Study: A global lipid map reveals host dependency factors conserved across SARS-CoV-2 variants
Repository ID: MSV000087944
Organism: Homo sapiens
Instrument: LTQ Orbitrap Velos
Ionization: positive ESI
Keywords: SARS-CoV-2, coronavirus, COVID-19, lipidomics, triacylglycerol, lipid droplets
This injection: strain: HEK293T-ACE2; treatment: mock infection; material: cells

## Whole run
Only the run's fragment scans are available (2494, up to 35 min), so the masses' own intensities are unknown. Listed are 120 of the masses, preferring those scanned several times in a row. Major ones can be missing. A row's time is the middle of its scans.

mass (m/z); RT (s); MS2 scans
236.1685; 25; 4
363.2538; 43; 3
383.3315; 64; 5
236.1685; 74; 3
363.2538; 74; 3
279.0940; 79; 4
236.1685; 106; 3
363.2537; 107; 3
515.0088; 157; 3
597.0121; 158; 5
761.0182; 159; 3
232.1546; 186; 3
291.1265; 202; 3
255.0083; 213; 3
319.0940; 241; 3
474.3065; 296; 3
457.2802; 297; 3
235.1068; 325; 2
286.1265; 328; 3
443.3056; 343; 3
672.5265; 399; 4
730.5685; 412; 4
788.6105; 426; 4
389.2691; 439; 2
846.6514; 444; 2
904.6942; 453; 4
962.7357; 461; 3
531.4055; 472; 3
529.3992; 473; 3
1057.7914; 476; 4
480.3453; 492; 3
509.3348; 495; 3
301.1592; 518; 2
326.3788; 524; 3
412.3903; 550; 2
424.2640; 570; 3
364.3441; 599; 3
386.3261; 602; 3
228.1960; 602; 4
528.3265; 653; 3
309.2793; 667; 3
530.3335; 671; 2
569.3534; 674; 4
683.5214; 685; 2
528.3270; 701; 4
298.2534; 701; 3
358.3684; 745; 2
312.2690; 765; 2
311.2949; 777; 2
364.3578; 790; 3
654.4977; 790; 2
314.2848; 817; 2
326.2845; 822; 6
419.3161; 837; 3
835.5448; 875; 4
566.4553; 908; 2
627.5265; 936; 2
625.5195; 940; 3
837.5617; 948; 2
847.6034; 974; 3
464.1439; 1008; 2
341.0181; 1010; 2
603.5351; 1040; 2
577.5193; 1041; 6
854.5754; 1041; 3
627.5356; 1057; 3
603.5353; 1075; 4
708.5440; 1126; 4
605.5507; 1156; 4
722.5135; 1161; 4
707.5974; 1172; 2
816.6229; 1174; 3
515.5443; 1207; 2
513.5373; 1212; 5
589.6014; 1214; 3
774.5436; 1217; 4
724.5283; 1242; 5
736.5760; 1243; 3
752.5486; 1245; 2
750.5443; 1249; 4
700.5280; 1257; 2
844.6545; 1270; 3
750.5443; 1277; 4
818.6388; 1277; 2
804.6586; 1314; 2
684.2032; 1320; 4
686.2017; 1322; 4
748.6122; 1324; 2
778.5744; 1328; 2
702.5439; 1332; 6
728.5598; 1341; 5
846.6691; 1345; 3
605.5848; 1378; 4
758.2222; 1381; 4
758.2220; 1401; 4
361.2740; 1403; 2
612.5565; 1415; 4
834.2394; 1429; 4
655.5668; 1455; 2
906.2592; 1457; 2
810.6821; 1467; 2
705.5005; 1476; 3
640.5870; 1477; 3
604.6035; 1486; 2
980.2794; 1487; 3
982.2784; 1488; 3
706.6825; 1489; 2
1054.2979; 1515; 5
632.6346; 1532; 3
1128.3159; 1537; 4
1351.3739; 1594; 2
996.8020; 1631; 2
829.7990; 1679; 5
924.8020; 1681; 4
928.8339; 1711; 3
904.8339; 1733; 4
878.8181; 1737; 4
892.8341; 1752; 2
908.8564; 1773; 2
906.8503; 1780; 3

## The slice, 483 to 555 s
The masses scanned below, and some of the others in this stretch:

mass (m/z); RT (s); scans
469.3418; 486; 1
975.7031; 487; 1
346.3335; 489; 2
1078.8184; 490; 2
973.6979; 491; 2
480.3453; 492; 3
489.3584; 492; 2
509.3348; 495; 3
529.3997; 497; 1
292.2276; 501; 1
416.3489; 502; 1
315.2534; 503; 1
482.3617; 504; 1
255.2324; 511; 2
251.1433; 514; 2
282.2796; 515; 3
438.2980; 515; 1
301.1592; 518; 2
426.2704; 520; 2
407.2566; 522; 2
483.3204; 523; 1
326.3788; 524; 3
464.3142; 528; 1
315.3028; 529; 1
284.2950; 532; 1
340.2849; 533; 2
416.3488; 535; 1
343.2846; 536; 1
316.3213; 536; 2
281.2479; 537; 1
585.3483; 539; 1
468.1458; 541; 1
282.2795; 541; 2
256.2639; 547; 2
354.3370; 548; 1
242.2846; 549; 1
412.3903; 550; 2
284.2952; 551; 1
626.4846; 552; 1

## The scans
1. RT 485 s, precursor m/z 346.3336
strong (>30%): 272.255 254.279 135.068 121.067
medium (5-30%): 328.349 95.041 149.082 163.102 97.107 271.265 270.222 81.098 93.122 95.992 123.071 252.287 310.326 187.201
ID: No annotation.

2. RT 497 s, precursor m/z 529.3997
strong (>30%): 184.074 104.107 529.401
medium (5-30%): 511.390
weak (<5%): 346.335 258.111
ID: Ranked ion formulas (unconfirmed): C32H53N2O4+ 0.82. The first would be C32H52N2O4 as [M+H]+. Under C32H53N2O4+: peaks explained: 511.390 C32H51N2O3+, 104.107 C5H14NO+.

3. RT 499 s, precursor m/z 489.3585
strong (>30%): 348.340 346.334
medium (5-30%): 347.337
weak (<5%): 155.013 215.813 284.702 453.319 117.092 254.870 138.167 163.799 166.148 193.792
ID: The ion is C30H49O5+. A better scan would help confirm this. Confidence 0.90.
Candidates for C30H48O5 [M+H]+, with the chance of each:
0.11 bayogenin, CC1(C)CCC2(C(=O)O)CCC3(C)C(=CCC4C5(C)CC(O)C(O)C(C)(CO)C5CCC43C)C2C1
0.89 something else

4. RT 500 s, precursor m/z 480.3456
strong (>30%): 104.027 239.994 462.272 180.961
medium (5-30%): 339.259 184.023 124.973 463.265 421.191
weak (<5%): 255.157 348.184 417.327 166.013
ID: Tentative composition C24H51NO6P+.

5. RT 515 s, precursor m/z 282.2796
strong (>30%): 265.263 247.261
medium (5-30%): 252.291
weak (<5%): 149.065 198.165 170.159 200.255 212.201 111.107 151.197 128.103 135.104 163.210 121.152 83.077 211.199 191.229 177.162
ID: The ion is C18H36NO+. A better scan would help confirm this. Some main peaks are unassigned, so the spectrum may be mixed.

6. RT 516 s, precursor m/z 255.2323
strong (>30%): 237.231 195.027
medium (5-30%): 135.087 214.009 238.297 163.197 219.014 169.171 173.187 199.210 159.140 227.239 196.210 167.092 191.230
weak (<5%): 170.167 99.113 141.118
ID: The ion is C16H31O2+. A better scan would help confirm this. Some main peaks are unassigned, so the spectrum may be mixed.

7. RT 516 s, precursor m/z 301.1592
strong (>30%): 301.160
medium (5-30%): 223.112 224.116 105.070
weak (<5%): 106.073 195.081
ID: Ion C22H21O+, likely [M+H]+ of C22H20O; structure open. A better scan would help confirm this. Confidence 0.86.
Assigned peaks:
301.160 = precursor
223.112 = C16H15O+ (C6H6 lost)
105.070 = C8H9+

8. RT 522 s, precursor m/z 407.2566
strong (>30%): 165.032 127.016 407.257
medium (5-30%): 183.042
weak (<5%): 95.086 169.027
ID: Ranked ion formulas (unconfirmed): C20H40O6P+ 0.46.

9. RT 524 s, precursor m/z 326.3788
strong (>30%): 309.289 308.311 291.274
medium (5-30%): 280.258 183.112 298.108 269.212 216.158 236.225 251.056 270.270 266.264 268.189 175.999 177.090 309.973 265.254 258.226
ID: Tentative composition C22H48N+. A better scan would help confirm this. Some main peaks are unassigned, so the spectrum may be mixed.

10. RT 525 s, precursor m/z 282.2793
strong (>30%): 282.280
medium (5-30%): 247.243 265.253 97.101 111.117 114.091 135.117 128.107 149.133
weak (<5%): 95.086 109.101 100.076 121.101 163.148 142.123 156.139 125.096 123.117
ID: A weak lead: FA 18:1 amide, C18H35NO, [M+H]+. Confidence 0.61.
Assigned peaks:
282.280 = precursor
265.253 = C18H33O+ (NH3 lost)
247.243 = C18H31+ (H2O + NH3 lost)
156.139 = C9H18NO+
149.133 = C11H17+
142.123 = C8H16NO+
135.117 = C10H15+
128.107 = C7H14NO+
125.096 = C8H13O+
123.117 = C9H15+
121.101 = C9H13+
114.091 = C6H12NO+
111.117 = C8H15+
109.101 = C8H13+
100.076 = C5H10NO+
97.101 = C7H13+
95.086 = C7H11+

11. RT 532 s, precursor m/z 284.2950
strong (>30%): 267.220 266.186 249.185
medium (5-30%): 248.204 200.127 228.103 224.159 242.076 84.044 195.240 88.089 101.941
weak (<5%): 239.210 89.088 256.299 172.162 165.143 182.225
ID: Tentative composition C18H38NO+. Some main peaks are unassigned, so the spectrum may be mixed.

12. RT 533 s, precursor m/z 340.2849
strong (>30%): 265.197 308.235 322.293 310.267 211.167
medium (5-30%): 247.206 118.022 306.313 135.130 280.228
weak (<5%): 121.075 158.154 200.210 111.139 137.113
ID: Tentative composition C20H38NO3+. Some main peaks are unassigned, so the spectrum may be mixed.

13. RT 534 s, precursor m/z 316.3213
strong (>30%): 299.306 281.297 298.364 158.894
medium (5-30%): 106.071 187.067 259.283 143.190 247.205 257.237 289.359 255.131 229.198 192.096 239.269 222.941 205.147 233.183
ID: Tentative composition C19H42NO2+.

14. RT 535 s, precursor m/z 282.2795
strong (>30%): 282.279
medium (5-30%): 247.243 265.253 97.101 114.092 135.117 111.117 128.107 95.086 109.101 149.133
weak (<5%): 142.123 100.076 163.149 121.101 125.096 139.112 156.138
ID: A weak lead: FA 18:1 amide, C18H35NO, [M+H]+. Confidence 0.61.
Assigned peaks:
282.279 = precursor
265.253 = C18H33O+ (NH3 lost)
247.243 = C18H31+ (H2O + NH3 lost)
156.138 = C9H18NO+
149.133 = C11H17+
142.123 = C8H16NO+
139.112 = C9H15O+
135.117 = C10H15+
128.107 = C7H14NO+
125.096 = C8H13O+
121.101 = C9H13+
114.092 = C6H12NO+
111.117 = C8H15+
109.101 = C8H13+
100.076 = C5H10NO+
97.101 = C7H13+
95.086 = C7H11+

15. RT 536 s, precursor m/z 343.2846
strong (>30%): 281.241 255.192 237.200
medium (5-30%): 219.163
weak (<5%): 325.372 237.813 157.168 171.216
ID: The ion is C20H39O4+. A better scan would help confirm this. Some main peaks are unassigned, so the spectrum may be mixed.

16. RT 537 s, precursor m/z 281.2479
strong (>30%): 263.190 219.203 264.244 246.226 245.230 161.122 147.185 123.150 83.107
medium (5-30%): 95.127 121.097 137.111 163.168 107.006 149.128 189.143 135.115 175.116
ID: Tentative composition C18H33O2+. Some main peaks are unassigned, so the spectrum may be mixed.

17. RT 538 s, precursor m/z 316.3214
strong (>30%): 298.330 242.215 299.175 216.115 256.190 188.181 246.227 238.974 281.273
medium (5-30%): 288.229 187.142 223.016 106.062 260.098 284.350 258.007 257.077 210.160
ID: Tentative composition C19H42NO2+. Some main peaks are unassigned, so the spectrum may be mixed.

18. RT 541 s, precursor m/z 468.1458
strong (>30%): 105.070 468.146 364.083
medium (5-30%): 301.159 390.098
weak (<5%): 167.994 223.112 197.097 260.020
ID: Tentative composition C29H26NOS2+. Confidence 0.60.
Assigned peaks:
468.146 = precursor
390.098 = C23H20NOS2+ (C6H6 lost)
364.083 = C21H18NOS2+
301.159 = C22H21O+
167.994 = C7H6NS2+
105.070 = C8H9+

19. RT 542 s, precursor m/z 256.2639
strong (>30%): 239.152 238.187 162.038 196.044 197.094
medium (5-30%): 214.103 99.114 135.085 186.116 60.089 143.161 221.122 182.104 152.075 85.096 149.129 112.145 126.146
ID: Tentative composition C16H34NO+. A better scan would help confirm this. Some main peaks are unassigned, so the spectrum may be mixed.

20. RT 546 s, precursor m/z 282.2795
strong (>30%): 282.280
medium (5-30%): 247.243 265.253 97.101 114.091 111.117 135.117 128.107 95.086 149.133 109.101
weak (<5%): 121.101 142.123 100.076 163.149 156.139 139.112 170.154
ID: A weak lead: FA 18:1 amide, C18H35NO, [M+H]+. Confidence 0.61.
Assigned peaks:
282.280 = precursor
265.253 = C18H33O+ (NH3 lost)
247.243 = C18H31+ (H2O + NH3 lost)
170.154 = C10H20NO+
156.139 = C9H18NO+
149.133 = C11H17+
142.123 = C8H16NO+
139.112 = C9H15O+
135.117 = C10H15+
128.107 = C7H14NO+
121.101 = C9H13+
114.091 = C6H12NO+
111.117 = C8H15+
109.101 = C8H13+
100.076 = C5H10NO+
97.101 = C7H13+
95.086 = C7H11+

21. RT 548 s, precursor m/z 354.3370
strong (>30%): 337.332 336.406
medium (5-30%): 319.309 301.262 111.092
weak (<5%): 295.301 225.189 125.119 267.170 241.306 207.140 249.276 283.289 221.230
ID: Tentative composition C22H44NO2+.

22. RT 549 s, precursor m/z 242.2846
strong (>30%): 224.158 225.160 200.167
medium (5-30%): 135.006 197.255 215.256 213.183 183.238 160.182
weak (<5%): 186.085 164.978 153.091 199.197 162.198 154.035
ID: Tentative composition C16H36N+. Some main peaks are unassigned, so the spectrum may be mixed.

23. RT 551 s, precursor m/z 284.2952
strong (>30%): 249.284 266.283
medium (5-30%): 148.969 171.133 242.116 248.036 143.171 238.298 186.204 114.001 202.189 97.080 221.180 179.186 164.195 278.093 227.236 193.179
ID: Tentative composition C18H38NO+. Some main peaks are unassigned, so the spectrum may be mixed.

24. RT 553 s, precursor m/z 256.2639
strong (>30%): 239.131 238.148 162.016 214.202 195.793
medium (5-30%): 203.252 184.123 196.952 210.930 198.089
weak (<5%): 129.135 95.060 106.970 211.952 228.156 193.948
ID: Tentative composition C16H34NO+. A better scan would help confirm this. Some main peaks are unassigned, so the spectrum may be mixed.

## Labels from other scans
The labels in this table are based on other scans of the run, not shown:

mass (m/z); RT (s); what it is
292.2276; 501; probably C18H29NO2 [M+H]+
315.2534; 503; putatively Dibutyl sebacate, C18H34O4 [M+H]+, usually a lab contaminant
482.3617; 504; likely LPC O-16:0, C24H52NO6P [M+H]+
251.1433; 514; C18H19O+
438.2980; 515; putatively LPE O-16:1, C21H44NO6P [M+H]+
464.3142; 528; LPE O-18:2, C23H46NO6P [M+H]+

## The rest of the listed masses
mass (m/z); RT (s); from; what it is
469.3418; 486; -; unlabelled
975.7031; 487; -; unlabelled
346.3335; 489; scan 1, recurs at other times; unlabelled (perhaps background, or a peak's tail)
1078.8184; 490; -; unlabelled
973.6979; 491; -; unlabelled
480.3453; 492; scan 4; tentatively C24H51NO6P+
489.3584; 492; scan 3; probably C30H49O5+
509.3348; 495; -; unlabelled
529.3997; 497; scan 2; unlabelled
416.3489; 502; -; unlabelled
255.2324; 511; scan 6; probably C16H31O2+ (the spectrum may be mixed)
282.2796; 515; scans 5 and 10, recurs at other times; tentatively FA 18:1 amide, C18H35NO [M+H]+, usually a lab contaminant (perhaps background, or a peak's tail)
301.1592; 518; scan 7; probably C22H20O [M+H]+
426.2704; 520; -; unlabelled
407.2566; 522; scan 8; unlabelled
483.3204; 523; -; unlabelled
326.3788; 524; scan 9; tentatively C22H48N+ (the spectrum may be mixed)
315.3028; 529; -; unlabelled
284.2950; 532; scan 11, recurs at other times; tentatively C18H38NO+ (the spectrum may be mixed) (perhaps background, or a peak's tail)
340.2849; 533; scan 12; tentatively C20H38NO3+ (the spectrum may be mixed)
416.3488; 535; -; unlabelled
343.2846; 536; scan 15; probably C20H39O4+ (the spectrum may be mixed)
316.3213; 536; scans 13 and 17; tentatively C19H42NO2+
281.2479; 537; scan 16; tentatively C18H33O2+ (the spectrum may be mixed)
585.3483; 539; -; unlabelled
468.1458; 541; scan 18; tentatively C29H26NOS2+
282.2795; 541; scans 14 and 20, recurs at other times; tentatively FA 18:1 amide, C18H35NO [M+H]+, usually a lab contaminant (perhaps background, or a peak's tail)
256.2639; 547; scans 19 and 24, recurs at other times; tentatively C16H34NO+ (the spectrum may be mixed) (perhaps background, or a peak's tail)
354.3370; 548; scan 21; tentatively C22H44NO2+
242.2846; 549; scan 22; tentatively C16H36N+ (the spectrum may be mixed)
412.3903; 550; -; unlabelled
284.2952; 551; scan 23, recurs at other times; tentatively C18H38NO+ (the spectrum may be mixed) (perhaps background, or a peak's tail)
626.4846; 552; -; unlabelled